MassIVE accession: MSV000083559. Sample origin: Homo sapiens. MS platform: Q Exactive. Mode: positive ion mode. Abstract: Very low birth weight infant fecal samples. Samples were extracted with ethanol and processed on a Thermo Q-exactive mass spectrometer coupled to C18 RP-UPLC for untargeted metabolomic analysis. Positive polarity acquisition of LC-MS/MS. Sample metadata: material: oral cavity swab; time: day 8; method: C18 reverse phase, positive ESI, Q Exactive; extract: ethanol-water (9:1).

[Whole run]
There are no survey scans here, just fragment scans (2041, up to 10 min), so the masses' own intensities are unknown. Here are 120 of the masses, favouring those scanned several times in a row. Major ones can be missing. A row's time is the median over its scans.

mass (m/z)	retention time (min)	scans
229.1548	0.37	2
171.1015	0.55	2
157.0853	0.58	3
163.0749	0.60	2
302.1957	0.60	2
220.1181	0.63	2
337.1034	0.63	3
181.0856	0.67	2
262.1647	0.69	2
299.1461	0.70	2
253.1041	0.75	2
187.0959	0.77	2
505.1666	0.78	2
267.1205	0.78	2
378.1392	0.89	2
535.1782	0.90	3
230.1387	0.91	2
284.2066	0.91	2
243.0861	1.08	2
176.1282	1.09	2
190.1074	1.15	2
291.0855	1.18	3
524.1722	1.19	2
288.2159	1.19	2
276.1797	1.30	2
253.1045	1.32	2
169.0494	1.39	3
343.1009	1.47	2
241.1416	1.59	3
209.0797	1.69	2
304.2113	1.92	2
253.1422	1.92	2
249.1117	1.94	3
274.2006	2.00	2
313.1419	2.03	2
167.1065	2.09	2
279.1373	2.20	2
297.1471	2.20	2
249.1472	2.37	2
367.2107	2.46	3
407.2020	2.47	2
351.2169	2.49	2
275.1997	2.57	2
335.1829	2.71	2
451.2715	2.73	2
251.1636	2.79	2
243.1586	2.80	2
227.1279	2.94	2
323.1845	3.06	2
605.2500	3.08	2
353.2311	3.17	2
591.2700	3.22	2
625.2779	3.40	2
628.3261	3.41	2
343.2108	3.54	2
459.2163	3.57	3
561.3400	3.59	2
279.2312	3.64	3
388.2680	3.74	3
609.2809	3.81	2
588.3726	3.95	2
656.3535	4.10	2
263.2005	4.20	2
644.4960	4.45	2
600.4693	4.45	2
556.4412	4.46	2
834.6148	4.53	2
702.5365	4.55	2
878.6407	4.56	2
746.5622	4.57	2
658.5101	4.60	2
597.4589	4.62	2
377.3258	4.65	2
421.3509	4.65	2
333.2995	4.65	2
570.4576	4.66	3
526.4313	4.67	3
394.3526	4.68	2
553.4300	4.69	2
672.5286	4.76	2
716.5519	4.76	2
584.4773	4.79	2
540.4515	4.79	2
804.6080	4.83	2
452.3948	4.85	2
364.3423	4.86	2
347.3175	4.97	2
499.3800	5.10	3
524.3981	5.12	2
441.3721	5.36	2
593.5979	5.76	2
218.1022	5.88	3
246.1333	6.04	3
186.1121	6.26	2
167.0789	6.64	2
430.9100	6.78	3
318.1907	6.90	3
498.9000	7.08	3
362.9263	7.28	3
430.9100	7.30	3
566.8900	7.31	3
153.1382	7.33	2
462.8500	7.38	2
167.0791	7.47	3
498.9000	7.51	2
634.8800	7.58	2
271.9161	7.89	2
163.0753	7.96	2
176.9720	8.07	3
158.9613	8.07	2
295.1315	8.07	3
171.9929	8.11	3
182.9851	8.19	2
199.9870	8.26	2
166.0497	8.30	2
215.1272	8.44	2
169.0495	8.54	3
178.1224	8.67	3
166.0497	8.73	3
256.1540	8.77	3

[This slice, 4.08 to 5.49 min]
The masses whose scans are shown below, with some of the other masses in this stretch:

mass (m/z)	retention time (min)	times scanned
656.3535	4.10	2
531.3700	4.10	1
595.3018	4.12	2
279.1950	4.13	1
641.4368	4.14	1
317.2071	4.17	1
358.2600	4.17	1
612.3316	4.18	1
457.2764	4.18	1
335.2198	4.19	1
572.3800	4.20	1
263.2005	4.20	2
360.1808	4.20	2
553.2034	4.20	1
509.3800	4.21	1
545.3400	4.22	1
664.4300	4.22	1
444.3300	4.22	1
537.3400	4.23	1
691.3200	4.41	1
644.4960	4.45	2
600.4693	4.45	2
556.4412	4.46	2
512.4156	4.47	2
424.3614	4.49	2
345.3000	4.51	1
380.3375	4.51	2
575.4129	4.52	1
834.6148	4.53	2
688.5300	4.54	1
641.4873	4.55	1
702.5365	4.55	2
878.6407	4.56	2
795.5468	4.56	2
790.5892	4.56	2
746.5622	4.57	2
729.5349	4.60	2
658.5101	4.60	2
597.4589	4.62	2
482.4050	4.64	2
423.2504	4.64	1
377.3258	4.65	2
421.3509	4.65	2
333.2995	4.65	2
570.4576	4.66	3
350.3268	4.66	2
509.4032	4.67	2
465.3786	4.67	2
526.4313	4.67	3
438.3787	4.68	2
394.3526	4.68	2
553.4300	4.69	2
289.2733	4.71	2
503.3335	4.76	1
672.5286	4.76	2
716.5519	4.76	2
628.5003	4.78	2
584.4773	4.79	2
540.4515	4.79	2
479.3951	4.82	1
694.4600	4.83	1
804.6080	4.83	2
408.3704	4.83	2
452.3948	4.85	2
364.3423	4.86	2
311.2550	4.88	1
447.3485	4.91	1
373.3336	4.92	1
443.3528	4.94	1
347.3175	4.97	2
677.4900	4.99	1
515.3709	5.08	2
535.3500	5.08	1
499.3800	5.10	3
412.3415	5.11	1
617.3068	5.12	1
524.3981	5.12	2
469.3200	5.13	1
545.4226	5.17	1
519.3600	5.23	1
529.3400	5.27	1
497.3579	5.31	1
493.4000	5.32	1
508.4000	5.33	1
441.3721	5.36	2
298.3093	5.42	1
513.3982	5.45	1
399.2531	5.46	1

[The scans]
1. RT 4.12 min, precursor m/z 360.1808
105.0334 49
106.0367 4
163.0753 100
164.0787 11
[M+NH4]+ of C20H22O5; best candidate, uncertain: Di(propylene glycol) dibenzoate, CC(COCC(C)OC(=O)c1ccccc1)OC(=O)c1ccccc1. Confidence 0.63. Class: Benzene and substituted derivatives.
Candidates for C20H22O5 [M+NH4]+, with the chance of each: Di(propylene glycol) dibenzoate, CC(COCC(C)OC(=O)c1ccccc1)OC(=O)c1ccccc1, p=63%; 2-(2-benzoyloxypropoxy)propyl benzoate, CC(COC(=O)c1ccccc1)OCC(C)OC(=O)c1ccccc1, p=14%; 2-(1-benzoyloxypropan-2-yloxy)propyl benzoate, CC(COC(=O)c1ccccc1)OC(C)COC(=O)c1ccccc1, p=6%; 3-(3-benzoyloxypropoxy)propyl benzoate, O=C(OCCCOCCCOC(=O)c1ccccc1)c1ccccc1, p=4%; something else, p=13%
Fragment ions: 105.0334 = C7H5O+; 163.0753 = C10H11O2+

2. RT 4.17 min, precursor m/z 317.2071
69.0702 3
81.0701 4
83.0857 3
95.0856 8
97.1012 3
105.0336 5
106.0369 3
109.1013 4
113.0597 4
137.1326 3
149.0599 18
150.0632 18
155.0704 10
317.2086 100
Ion formula probably C18H30NaO3+. Another ion of the same compound would help confirm this. Confidence 0.59.
Fragment ions: 69.0702 = C5H9+; 81.0701 = C6H9+; 83.0857 = C6H11+; 95.0856 = C7H11+; 97.1012 = C7H13+; 105.0336 = C7H5O+; 109.1013 = C8H13+; 113.0597 = C6H9O2+; 137.1326 = C10H17+; 149.0599 = C9H9O2+; 155.0704 = C8H11O3+; 317.2086 = precursor

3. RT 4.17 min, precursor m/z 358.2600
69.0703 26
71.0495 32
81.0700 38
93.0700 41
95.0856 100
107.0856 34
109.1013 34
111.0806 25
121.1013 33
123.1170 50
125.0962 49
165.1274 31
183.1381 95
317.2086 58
Ion formula probably C19H36NO5+. Confidence 0.85.
Fragment ions: 69.0703 = C5H9+; 71.0495 = C4H7O+; 81.0700 = C6H9+; 93.0700 = C7H9+; 95.0856 = C7H11+; 107.0856 = C8H11+; 109.1013 = C8H13+; 111.0806 = C7H11O+; 123.1170 = C9H15+; 165.1274 = C11H17O+; 183.1381 = C11H19O2+

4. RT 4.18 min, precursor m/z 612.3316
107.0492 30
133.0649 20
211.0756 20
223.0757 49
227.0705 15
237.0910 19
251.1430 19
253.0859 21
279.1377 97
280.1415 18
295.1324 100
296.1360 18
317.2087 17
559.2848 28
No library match. Formula candidates: C31H51NO9P+ 0.11.

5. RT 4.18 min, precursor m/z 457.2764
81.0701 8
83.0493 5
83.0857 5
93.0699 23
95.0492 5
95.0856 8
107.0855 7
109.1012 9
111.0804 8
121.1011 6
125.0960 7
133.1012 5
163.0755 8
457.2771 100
Tentatively Bis[2-(2-butoxyethoxy)ethyl] hexandioate, CCCCOCCOCCOC(=O)CCCCC(=O)OCCOCCOCCCC or a related isomer (C22H42O8, [M+Na]+). Another ion of the same compound would help confirm this. Confidence 0.70.
Fragment ions: 81.0701 = C6H9+; 83.0493 = C5H7O+; 83.0857 = C6H11+; 93.0699 = C7H9+; 95.0492 = C6H7O+; 95.0856 = C7H11+; 107.0855 = C8H11+; 109.1012 = C8H13+; 111.0804 = C7H11O+; 133.1012 = C10H13+; 163.0755 = C10H11O2+; 457.2771 = precursor

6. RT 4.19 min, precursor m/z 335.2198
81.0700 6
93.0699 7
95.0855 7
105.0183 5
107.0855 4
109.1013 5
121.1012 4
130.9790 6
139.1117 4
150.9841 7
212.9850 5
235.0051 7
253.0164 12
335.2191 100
Likely formula C18H32O4 ([M+Na]+, ion C18H32NaO4+). Confidence 0.86.
Fragment ions: 81.0700 = C6H9+; 93.0699 = C7H9+; 95.0855 = C7H11+; 105.0183 = C3H5O4+; 107.0855 = C8H11+; 109.1013 = C8H13+; 139.1117 = C9H15O+; 335.2191 = precursor

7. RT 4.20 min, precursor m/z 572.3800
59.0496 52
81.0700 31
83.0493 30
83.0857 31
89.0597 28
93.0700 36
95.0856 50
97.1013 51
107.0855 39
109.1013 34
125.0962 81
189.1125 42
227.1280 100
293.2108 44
Ion formula probably C30H54NO9+. Another ion of the same compound would help confirm this. Confidence 0.71.
Fragment ions: 59.0496 = C3H7O+; 81.0700 = C6H9+; 83.0493 = C5H7O+; 83.0857 = C6H11+; 89.0597 = C4H9O2+; 93.0700 = C7H9+; 95.0856 = C7H11+; 97.1013 = C7H13+; 107.0855 = C8H11+; 109.1013 = C8H13+; 189.1125 = C9H17O4+; 227.1280 = C12H19O4+; 293.2108 = C18H29O3+

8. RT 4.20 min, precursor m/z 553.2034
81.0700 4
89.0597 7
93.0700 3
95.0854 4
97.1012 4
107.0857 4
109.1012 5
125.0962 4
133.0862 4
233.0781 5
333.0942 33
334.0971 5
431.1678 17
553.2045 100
Ion formula probably C28H34NaO10+. A better scan would help confirm this. Confidence 0.70.
Fragment ions: 81.0700 = C6H9+; 89.0597 = C4H9O2+; 93.0700 = C7H9+; 95.0854 = C7H11+; 97.1012 = C7H13+; 107.0857 = C8H11+; 109.1012 = C8H13+; 133.0862 = C6H13O3+; 233.0781 = C11H14NaO4+; 553.2045 = precursor

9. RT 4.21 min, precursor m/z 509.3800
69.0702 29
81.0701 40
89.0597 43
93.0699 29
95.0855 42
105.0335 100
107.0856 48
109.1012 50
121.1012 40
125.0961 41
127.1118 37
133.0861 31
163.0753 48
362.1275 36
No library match. Formula: undetermined. By mass alone: 109.1012 C8H13+, 107.0856 C8H11+, 95.0855 C7H11+, 93.0699 C7H9+, 89.0597 C4H9O2+, 81.0701 C6H9+, 69.0702 C5H9+.

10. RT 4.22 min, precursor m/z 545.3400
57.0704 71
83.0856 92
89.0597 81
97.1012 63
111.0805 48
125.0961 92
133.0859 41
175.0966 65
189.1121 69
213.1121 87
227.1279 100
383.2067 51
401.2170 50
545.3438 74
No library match. Formula: undetermined. By mass alone: 97.1012 C7H13+, 89.0597 C4H9O2+, 83.0856 C6H11+, 57.0704 C4H9+.

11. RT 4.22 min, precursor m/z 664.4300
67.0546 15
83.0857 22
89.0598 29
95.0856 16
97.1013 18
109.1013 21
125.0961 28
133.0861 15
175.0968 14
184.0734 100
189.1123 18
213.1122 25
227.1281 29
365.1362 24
Precursor ion composition C37H63NO7P+; no structure assigned.
Fragment ions: 67.0546 = C5H7+; 83.0857 = C6H11+; 95.0856 = C7H11+; 97.1013 = C7H13+; 109.1013 = C8H13+; 175.0968 = C8H15O4+; 184.0734 = C5H15NO4P+; 189.1123 = C9H17O4+; 213.1122 = C11H17O4+; 227.1281 = C12H19O4+

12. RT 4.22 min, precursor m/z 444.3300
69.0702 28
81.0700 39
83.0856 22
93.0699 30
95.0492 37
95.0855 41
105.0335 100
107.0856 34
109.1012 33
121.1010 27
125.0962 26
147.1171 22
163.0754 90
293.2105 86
[M+NH4]+ of C24H42O6; best candidate, uncertain: CC(C)(C)CC(C)(C)c1ccc(OCCOCCOCCOCCOCCO)cc1. A better scan would help confirm this. Confidence 0.57.
Candidates for C24H42O6 [M+NH4]+, with the chance of each: CC(C)(C)CC(C)(C)c1ccc(OCCOCCOCCOCCOCCO)cc1, p=57%; something else, p=43%
Fragment ions: 69.0702 = C5H9+; 81.0700 = C6H9+; 83.0856 = C6H11+; 93.0699 = C7H9+; 95.0492 = C6H7O+; 95.0855 = C7H11+; 105.0335 = C7H5O+; 107.0856 = C8H11+; 109.1012 = C8H13+; 147.1171 = C11H15+; 163.0754 = C10H11O2+

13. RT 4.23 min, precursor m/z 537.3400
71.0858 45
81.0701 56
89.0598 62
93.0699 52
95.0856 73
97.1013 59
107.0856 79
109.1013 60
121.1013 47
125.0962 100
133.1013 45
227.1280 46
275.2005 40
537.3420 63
Ion formula probably C30H49O8+. A better scan would help confirm this. Confidence 0.83.
Fragment ions: 71.0858 = C5H11+; 81.0701 = C6H9+; 93.0699 = C7H9+; 95.0856 = C7H11+; 97.1013 = C7H13+; 107.0856 = C8H11+; 109.1013 = C8H13+; 133.1013 = C10H13+; 227.1280 = C12H19O4+; 275.2005 = C18H27O2+; 537.3420 = precursor

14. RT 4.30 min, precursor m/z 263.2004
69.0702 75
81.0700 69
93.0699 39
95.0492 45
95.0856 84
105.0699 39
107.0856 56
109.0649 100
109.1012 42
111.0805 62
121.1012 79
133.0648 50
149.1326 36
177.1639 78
Composition C17H27O2+; not identified further. Confidence 1.00.
Fragment ions: 69.0702 = C5H9+; 81.0700 = C6H9+; 93.0699 = C7H9+; 95.0492 = C6H7O+; 95.0856 = C7H11+; 105.0699 = C8H9+; 107.0856 = C8H11+; 109.0649 = C7H9O+; 109.1012 = C8H13+; 111.0805 = C7H11O+; 133.0648 = C9H9O+; 149.1326 = C11H17+; 177.1639 = C13H21+ (loss of C4H6O2)

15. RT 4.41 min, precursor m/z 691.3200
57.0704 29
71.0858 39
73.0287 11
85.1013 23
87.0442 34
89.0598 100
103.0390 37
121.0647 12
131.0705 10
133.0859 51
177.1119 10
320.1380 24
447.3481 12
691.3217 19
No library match. Formula candidates: C32H51O16+ 0.18. By mass alone: 103.0390 C4H7O3+, 89.0598 C4H9O2+, 87.0442 C4H7O2+, 85.1013 C6H13+, 73.0287 C3H5O2+, 71.0858 C5H11+, 57.0704 C4H9+.

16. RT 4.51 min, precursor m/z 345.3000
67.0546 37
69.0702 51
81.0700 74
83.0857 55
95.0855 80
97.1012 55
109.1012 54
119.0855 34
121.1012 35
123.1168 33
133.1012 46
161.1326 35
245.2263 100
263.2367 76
Likely formula C20H40O4 ([M+H]+, ion C20H41O4+). Confidence 0.99. Class: Fatty Acyls.
Candidates for C20H40O4 [M+H]+, with the chance of each: ethyl 10,18-dihydroxyoctadecanoate, CCOC(=O)CCCCCCCCC(O)CCCCCCCCO, p=9%; ethyl 9,18-dihydroxyoctadecanoate, CCOC(=O)CCCCCCCC(O)CCCCCCCCCO, p=7%; something else, p=84%
Fragment ions: 67.0546 = C5H7+; 69.0702 = C5H9+; 81.0700 = C6H9+; 83.0857 = C6H11+; 95.0855 = C7H11+; 97.1012 = C7H13+; 109.1012 = C8H13+; 119.0855 = C9H11+; 123.1168 = C9H15+; 133.1012 = C10H13+; 161.1326 = C12H17+; 245.2263 = C18H29+; 263.2367 = C18H31O+

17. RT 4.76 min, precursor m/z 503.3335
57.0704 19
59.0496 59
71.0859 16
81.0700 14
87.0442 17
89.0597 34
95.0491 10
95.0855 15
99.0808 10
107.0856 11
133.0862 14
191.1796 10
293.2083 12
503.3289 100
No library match. Formula candidates: C30H47O6+ 0.16. By mass alone: 107.0856 C8H11+, 95.0855 C7H11+, 89.0597 C4H9O2+, 87.0442 C4H7O2+, 81.0700 C6H9+, 71.0859 C5H11+, 59.0496 C3H7O+, 57.0704 C4H9+.

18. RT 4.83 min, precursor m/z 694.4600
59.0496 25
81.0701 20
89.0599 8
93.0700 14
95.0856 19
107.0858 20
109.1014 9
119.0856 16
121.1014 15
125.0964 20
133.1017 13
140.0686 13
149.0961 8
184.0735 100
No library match. Formula: undetermined. By mass alone: 133.1017 C10H13+, 119.0856 C9H11+, 109.1014 C8H13+, 107.0858 C8H11+, 95.0856 C7H11+, 93.0700 C7H9+, 89.0599 C4H9O2+, 81.0701 C6H9+, 59.0496 C3H7O+.

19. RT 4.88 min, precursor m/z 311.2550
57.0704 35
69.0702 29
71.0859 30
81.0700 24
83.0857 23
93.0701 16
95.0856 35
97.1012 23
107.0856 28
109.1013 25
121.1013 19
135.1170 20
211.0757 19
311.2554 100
Composition C19H35O3+; not identified further. Confidence 1.00.
Fragment ions: 57.0704 = C4H9+; 69.0702 = C5H9+; 71.0859 = C5H11+; 81.0700 = C6H9+; 83.0857 = C6H11+; 93.0701 = C7H9+; 95.0856 = C7H11+; 97.1012 = C7H13+; 107.0856 = C8H11+; 109.1013 = C8H13+; 135.1170 = C10H15+; 311.2554 = precursor

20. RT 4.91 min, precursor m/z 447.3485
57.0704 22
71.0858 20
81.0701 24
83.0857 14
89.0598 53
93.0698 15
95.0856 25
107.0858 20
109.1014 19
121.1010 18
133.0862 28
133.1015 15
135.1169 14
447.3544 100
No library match. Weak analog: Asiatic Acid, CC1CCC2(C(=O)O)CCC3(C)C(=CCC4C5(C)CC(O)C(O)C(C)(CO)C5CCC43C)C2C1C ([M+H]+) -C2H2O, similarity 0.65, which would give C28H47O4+. Formula: undetermined. By mass alone: 135.1169 C10H15+, 133.1015 C10H13+, 109.1014 C8H13+, 107.0858 C8H11+, 95.0856 C7H11+, 93.0698 C7H9+, 89.0598 C4H9O2+, 83.0857 C6H11+, 81.0701 C6H9+, 71.0858 C5H11+, 57.0704 C4H9+.

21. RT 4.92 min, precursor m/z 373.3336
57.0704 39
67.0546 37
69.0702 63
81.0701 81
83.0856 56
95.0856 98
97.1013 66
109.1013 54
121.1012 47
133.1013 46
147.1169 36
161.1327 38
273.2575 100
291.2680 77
Likely formula C22H44O4 ([M+H]+, ion C22H45O4+). Confidence 0.93. Class: Fatty Acyls.
Fragment ions: 57.0704 = C4H9+; 67.0546 = C5H7+; 69.0702 = C5H9+; 81.0701 = C6H9+; 83.0856 = C6H11+; 95.0856 = C7H11+; 97.1013 = C7H13+; 109.1013 = C8H13+; 133.1013 = C10H13+; 147.1169 = C11H15+; 161.1327 = C12H17+; 273.2575 = C20H33+; 291.2680 = C20H35O+

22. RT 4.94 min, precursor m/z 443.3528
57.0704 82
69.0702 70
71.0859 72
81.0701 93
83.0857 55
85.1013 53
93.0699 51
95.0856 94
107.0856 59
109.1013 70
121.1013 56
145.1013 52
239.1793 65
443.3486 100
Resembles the [M+H-H2O]+ spectrum of 7alpha-Hydroxycholesterol (CC(C)CCCC(C)C1CCC2C3C(O)C=C4CC(O)CCC4(C)C3CCC12C, m/z 385.3465); the precursor differs by +C2H2O2. Ion formula C29H47O3+. The formula is firmer than the structure.
Fragment ions: 57.0704 = C4H9+; 69.0702 = C5H9+; 71.0859 = C5H11+; 81.0701 = C6H9+; 83.0857 = C6H11+; 93.0699 = C7H9+; 95.0856 = C7H11+; 107.0856 = C8H11+; 109.1013 = C8H13+; 145.1013 = C11H13+; 443.3486 = precursor

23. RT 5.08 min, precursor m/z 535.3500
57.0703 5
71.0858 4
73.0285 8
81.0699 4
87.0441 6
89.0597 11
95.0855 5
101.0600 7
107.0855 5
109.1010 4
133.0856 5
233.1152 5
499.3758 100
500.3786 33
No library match. Formula: undetermined. Neutral losses: HCl to 499.3758. By mass alone: 89.0597 C4H9O2+, 87.0441 C4H7O2+, 73.0285 C3H5O2+, 57.0703 C4H9+.

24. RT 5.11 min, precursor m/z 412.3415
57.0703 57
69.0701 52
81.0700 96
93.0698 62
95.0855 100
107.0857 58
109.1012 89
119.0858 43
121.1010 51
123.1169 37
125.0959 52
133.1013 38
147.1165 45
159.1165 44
Likely formula C24H42O4 ([M+NH4]+, ion C24H46NO4+). A better scan would help confirm this. Confidence 0.92.
Fragment ions: 57.0703 = C4H9+; 69.0701 = C5H9+; 81.0700 = C6H9+; 93.0698 = C7H9+; 95.0855 = C7H11+; 107.0857 = C8H11+; 109.1012 = C8H13+; 119.0858 = C9H11+; 123.1169 = C9H15+; 133.1013 = C10H13+; 147.1165 = C11H15+; 159.1165 = C12H15+

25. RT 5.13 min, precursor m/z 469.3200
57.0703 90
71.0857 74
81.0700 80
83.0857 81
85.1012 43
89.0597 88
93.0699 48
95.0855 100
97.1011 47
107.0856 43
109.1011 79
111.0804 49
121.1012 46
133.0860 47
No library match. Formula: undetermined. By mass alone: 109.1011 C8H13+, 107.0856 C8H11+, 97.1011 C7H13+, 95.0855 C7H11+, 93.0699 C7H9+, 89.0597 C4H9O2+, 85.1012 C6H13+, 83.0857 C6H11+, 81.0700 C6H9+, 71.0857 C5H11+, 57.0703 C4H9+.

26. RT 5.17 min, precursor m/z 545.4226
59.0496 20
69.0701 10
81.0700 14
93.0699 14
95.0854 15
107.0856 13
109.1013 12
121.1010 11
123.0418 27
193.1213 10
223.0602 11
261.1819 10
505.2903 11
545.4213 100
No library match. Formula: undetermined. By mass alone: 109.1013 C8H13+, 107.0856 C8H11+, 95.0854 C7H11+, 93.0699 C7H9+, 81.0700 C6H9+, 69.0701 C5H9+, 59.0496 C3H7O+.

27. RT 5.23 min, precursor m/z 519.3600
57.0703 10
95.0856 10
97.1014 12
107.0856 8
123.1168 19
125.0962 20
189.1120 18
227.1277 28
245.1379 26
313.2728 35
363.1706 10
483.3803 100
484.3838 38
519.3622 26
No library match. Formula: undetermined. By mass alone: 123.1168 C9H15+, 107.0856 C8H11+, 97.1014 C7H13+, 95.0856 C7H11+, 57.0703 C4H9+.

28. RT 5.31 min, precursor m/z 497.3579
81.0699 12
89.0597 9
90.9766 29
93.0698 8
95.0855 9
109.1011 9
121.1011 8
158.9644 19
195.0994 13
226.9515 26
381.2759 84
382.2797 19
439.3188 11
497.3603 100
Likely formula C30H50O4 ([M+Na]+, ion C30H50NaO4+). Confidence 0.81. Class: Prenol lipids. Another ion of the same compound would help confirm this.
Fragment ions: 81.0699 = C6H9+; 93.0698 = C7H9+; 95.0855 = C7H11+; 109.1011 = C8H13+; 195.0994 = C9H16NaO3+; 381.2759 = C24H38NaO2+; 497.3603 = precursor

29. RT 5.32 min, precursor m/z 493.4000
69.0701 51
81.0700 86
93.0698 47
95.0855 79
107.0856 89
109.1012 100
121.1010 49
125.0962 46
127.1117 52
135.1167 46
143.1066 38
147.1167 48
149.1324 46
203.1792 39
Formula C32H54O2 ([M+Na]+), rings plus double bonds: 6. No structure assigned.
Fragment ions: 69.0701 = C5H9+; 81.0700 = C6H9+; 93.0698 = C7H9+; 95.0855 = C7H11+; 107.0856 = C8H11+; 109.1012 = C8H13+; 127.1117 = C8H15O+; 135.1167 = C10H15+; 143.1066 = C8H15O2+; 147.1167 = C11H15+; 149.1324 = C11H17+; 203.1792 = C15H23+

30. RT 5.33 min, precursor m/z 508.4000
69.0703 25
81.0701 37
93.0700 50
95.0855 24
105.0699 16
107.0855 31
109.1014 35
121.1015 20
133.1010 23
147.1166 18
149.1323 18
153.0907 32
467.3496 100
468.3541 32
Likely formula C30H50O5 ([M+NH4]+, ion C30H54NO5+). A better scan would help confirm this. Confidence 0.87.
Fragment ions: 69.0703 = C5H9+; 81.0701 = C6H9+; 93.0700 = C7H9+; 95.0855 = C7H11+; 105.0699 = C8H9+; 107.0855 = C8H11+; 109.1014 = C8H13+; 133.1010 = C10H13+; 147.1166 = C11H15+; 149.1323 = C11H17+; 153.0907 = C9H13O2+

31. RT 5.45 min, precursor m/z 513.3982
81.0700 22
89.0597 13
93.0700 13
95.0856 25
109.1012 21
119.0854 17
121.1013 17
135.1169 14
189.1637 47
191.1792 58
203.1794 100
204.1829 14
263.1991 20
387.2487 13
Composition C33H53O4+; not identified further. Confidence 1.00. Class: Prenol lipids.
Fragment ions: 81.0700 = C6H9+; 93.0700 = C7H9+; 95.0856 = C7H11+; 109.1012 = C8H13+; 119.0854 = C9H11+; 135.1169 = C10H15+; 189.1637 = C14H21+; 191.1792 = C14H23+; 203.1794 = C15H23+; 263.1991 = C17H27O2+

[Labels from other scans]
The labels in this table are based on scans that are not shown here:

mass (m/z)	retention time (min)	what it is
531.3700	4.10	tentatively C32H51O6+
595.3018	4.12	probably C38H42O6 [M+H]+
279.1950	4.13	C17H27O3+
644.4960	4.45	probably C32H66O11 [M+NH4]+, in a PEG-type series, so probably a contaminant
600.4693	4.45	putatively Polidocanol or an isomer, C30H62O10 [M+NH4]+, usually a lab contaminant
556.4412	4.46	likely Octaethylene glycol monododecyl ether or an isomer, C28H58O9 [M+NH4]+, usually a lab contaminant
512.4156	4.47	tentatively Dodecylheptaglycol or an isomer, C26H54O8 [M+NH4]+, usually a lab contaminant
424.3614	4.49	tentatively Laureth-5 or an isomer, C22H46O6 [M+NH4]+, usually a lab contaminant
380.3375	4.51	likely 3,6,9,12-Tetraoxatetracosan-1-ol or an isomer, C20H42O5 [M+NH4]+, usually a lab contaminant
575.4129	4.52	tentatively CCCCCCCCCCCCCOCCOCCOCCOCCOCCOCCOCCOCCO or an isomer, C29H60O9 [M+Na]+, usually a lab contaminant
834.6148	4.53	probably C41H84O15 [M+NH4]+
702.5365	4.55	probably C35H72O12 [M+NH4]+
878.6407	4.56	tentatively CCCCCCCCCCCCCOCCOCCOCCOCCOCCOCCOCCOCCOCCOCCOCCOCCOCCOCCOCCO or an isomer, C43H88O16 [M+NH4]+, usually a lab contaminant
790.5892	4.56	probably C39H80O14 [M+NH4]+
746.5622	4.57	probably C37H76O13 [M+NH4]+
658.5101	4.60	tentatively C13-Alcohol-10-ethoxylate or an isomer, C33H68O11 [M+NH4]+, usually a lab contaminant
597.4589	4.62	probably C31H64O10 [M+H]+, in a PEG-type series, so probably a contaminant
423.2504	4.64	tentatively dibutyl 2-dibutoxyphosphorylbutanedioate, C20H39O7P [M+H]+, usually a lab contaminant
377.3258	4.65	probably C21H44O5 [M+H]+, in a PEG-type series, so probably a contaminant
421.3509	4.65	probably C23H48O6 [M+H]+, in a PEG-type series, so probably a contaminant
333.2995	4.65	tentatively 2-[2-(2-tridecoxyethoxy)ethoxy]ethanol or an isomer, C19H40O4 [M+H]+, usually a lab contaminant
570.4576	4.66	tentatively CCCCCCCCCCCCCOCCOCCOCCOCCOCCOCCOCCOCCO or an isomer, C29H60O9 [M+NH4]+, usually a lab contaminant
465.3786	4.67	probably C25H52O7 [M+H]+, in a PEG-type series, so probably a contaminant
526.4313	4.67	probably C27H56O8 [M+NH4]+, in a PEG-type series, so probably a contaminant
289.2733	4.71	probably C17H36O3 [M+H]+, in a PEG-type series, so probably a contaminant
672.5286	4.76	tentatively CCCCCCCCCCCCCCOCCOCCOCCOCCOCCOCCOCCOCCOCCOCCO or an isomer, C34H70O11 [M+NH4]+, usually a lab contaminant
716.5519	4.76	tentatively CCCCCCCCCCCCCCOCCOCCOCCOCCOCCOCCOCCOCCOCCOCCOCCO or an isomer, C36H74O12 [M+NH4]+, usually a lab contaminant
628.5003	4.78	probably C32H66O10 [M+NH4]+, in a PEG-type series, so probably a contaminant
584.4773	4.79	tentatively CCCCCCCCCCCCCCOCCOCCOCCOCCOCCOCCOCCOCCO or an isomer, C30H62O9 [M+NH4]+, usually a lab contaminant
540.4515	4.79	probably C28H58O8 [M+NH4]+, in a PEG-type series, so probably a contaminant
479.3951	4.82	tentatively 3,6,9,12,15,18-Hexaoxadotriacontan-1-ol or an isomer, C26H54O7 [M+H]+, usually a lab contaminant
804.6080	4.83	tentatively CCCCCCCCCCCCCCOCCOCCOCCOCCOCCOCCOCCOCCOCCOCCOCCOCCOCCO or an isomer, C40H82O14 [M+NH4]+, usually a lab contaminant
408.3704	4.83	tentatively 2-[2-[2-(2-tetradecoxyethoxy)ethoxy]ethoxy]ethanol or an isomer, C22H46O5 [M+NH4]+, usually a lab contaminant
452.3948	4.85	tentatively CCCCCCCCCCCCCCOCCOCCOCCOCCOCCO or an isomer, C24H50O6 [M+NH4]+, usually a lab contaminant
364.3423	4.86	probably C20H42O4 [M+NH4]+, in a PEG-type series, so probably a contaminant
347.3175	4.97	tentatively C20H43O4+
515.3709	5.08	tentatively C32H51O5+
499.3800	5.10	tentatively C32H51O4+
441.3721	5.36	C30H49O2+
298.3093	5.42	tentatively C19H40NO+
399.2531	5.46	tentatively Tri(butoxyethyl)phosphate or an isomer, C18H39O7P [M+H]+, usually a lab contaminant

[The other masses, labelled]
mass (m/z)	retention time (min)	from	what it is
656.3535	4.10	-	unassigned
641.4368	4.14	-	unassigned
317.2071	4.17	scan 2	tentatively C18H30NaO3+
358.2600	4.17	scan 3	tentatively C19H36NO5+
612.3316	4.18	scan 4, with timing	probably [M+NH4]+ of the molecule that gives 595.3018 (C38H42O6)
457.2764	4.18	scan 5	tentatively Bis[2-(2-butoxyethoxy)ethyl] hexandioate or an isomer, C22H42O8 [M+Na]+, usually a lab contaminant
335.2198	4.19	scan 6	probably C18H32O4 [M+Na]+
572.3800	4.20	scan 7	tentatively C30H54NO9+
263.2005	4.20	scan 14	C17H27O2+
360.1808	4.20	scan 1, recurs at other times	tentatively Di(propylene glycol) dibenzoate, C20H22O5 [M+NH4]+, usually a lab contaminant (perhaps background, or a peak's tail)
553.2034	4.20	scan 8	tentatively C28H34NaO10+
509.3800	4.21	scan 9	unassigned
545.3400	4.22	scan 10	unassigned
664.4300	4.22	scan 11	C37H63NO7P+
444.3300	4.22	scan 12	tentatively CC(C)(C)CC(C)(C)c1ccc(OCCOCCOCCOCCOCCO)cc1, C24H42O6 [M+NH4]+, usually a lab contaminant
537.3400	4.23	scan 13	tentatively C30H49O8+
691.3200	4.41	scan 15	unassigned
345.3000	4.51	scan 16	probably C20H40O4 [M+H]+
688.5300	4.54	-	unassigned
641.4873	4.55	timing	probably [M+H]+ of the molecule that gives 658.5101 (tentatively C13-Alcohol-10-ethoxylate or an isomer), usually a lab contaminant
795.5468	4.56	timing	probably [M+Na]+ of the molecule that gives 790.5892 (C39H80O14)
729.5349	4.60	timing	probably [M+H]+ of the molecule that gives 746.5622 (C37H76O13)
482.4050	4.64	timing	probably [M+NH4]+ of the molecule that gives 465.3786 (C25H52O7), in a PEG-type series, so probably a contaminant
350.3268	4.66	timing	probably [M+NH4]+ of the molecule that gives 333.2995 (tentatively 2-[2-(2-tridecoxyethoxy)ethoxy]ethanol or an isomer), usually a lab contaminant
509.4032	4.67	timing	probably [M+H]+ of the molecule that gives 526.4313 (C27H56O8), in a PEG-type series, so probably a contaminant
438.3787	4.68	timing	probably [M+NH4]+ of the molecule that gives 421.3509 (C23H48O6), in a PEG-type series, so probably a contaminant
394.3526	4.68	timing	probably [M+NH4]+ of the molecule that gives 377.3258 (C21H44O5), in a PEG-type series, so probably a contaminant
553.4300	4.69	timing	probably [M+H]+ of the molecule that gives 570.4576 (tentatively CCCCCCCCCCCCCOCCOCCOCCOCCOCCOCCOCCOCCO or an isomer), usually a lab contaminant
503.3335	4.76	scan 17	unassigned
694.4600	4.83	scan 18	unassigned
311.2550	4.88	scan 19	C19H35O3+
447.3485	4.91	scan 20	unassigned
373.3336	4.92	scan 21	probably C22H44O4 [M+H]+
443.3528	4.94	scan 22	C29H47O3+
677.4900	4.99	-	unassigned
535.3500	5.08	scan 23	unassigned
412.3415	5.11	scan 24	probably C24H42O4 [M+NH4]+
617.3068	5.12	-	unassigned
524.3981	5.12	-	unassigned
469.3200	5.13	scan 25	unassigned
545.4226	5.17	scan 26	unassigned
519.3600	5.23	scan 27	unassigned
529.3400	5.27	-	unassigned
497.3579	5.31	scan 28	probably C30H50O4 [M+Na]+
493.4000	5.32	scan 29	probably C32H54O2 [M+Na]+
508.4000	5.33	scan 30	probably C30H50O5 [M+NH4]+
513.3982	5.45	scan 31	C33H53O4+

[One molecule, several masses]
- At 4.12 min, 2 masses probably come from one molecule, C38H42O6: 595.3018 [M+H]+ and 612.3316 [M+NH4]+.
- At 4.56 min, 2 masses probably come from one molecule, C39H80O14: 790.5892 [M+NH4]+ and 795.5468 [M+Na]+.
- At 4.57 min, 2 masses probably come from one molecule, C37H76O13: 746.5622 [M+NH4]+ and 729.5349 [M+H]+.
- At 4.60 min, 2 masses probably come from one molecule, tentatively C13-Alcohol-10-ethoxylate or an isomer (C33H68O11), usually a lab contaminant: 658.5101 [M+NH4]+ and 641.4873 [M+H]+.
- At 4.65 min, 2 masses probably come from one molecule, C21H44O5, in a PEG-type series, so probably a contaminant: 377.3258 [M+H]+ and 394.3526 [M+NH4]+.
- At 4.65 min, 2 masses probably come from one molecule, C23H48O6, in a PEG-type series, so probably a contaminant: 421.3509 [M+H]+ and 438.3787 [M+NH4]+.
- At 4.65 min, 2 masses probably come from one molecule, tentatively 2-[2-(2-tridecoxyethoxy)ethoxy]ethanol or an isomer (C19H40O4), usually a lab contaminant: 333.2995 [M+H]+ and 350.3268 [M+NH4]+.
- At 4.66 min, 2 masses probably come from one molecule, tentatively CCCCCCCCCCCCCOCCOCCOCCOCCOCCOCCOCCOCCO or an isomer (C29H60O9), usually a lab contaminant: 570.4576 [M+NH4]+ and 553.4300 [M+H]+.
- At 4.67 min, 2 masses probably come from one molecule, C25H52O7, in a PEG-type series, so probably a contaminant: 465.3786 [M+H]+ and 482.4050 [M+NH4]+.
- At 4.67 min, 2 masses probably come from one molecule, C27H56O8, in a PEG-type series, so probably a contaminant: 526.4313 [M+NH4]+ and 509.4032 [M+H]+.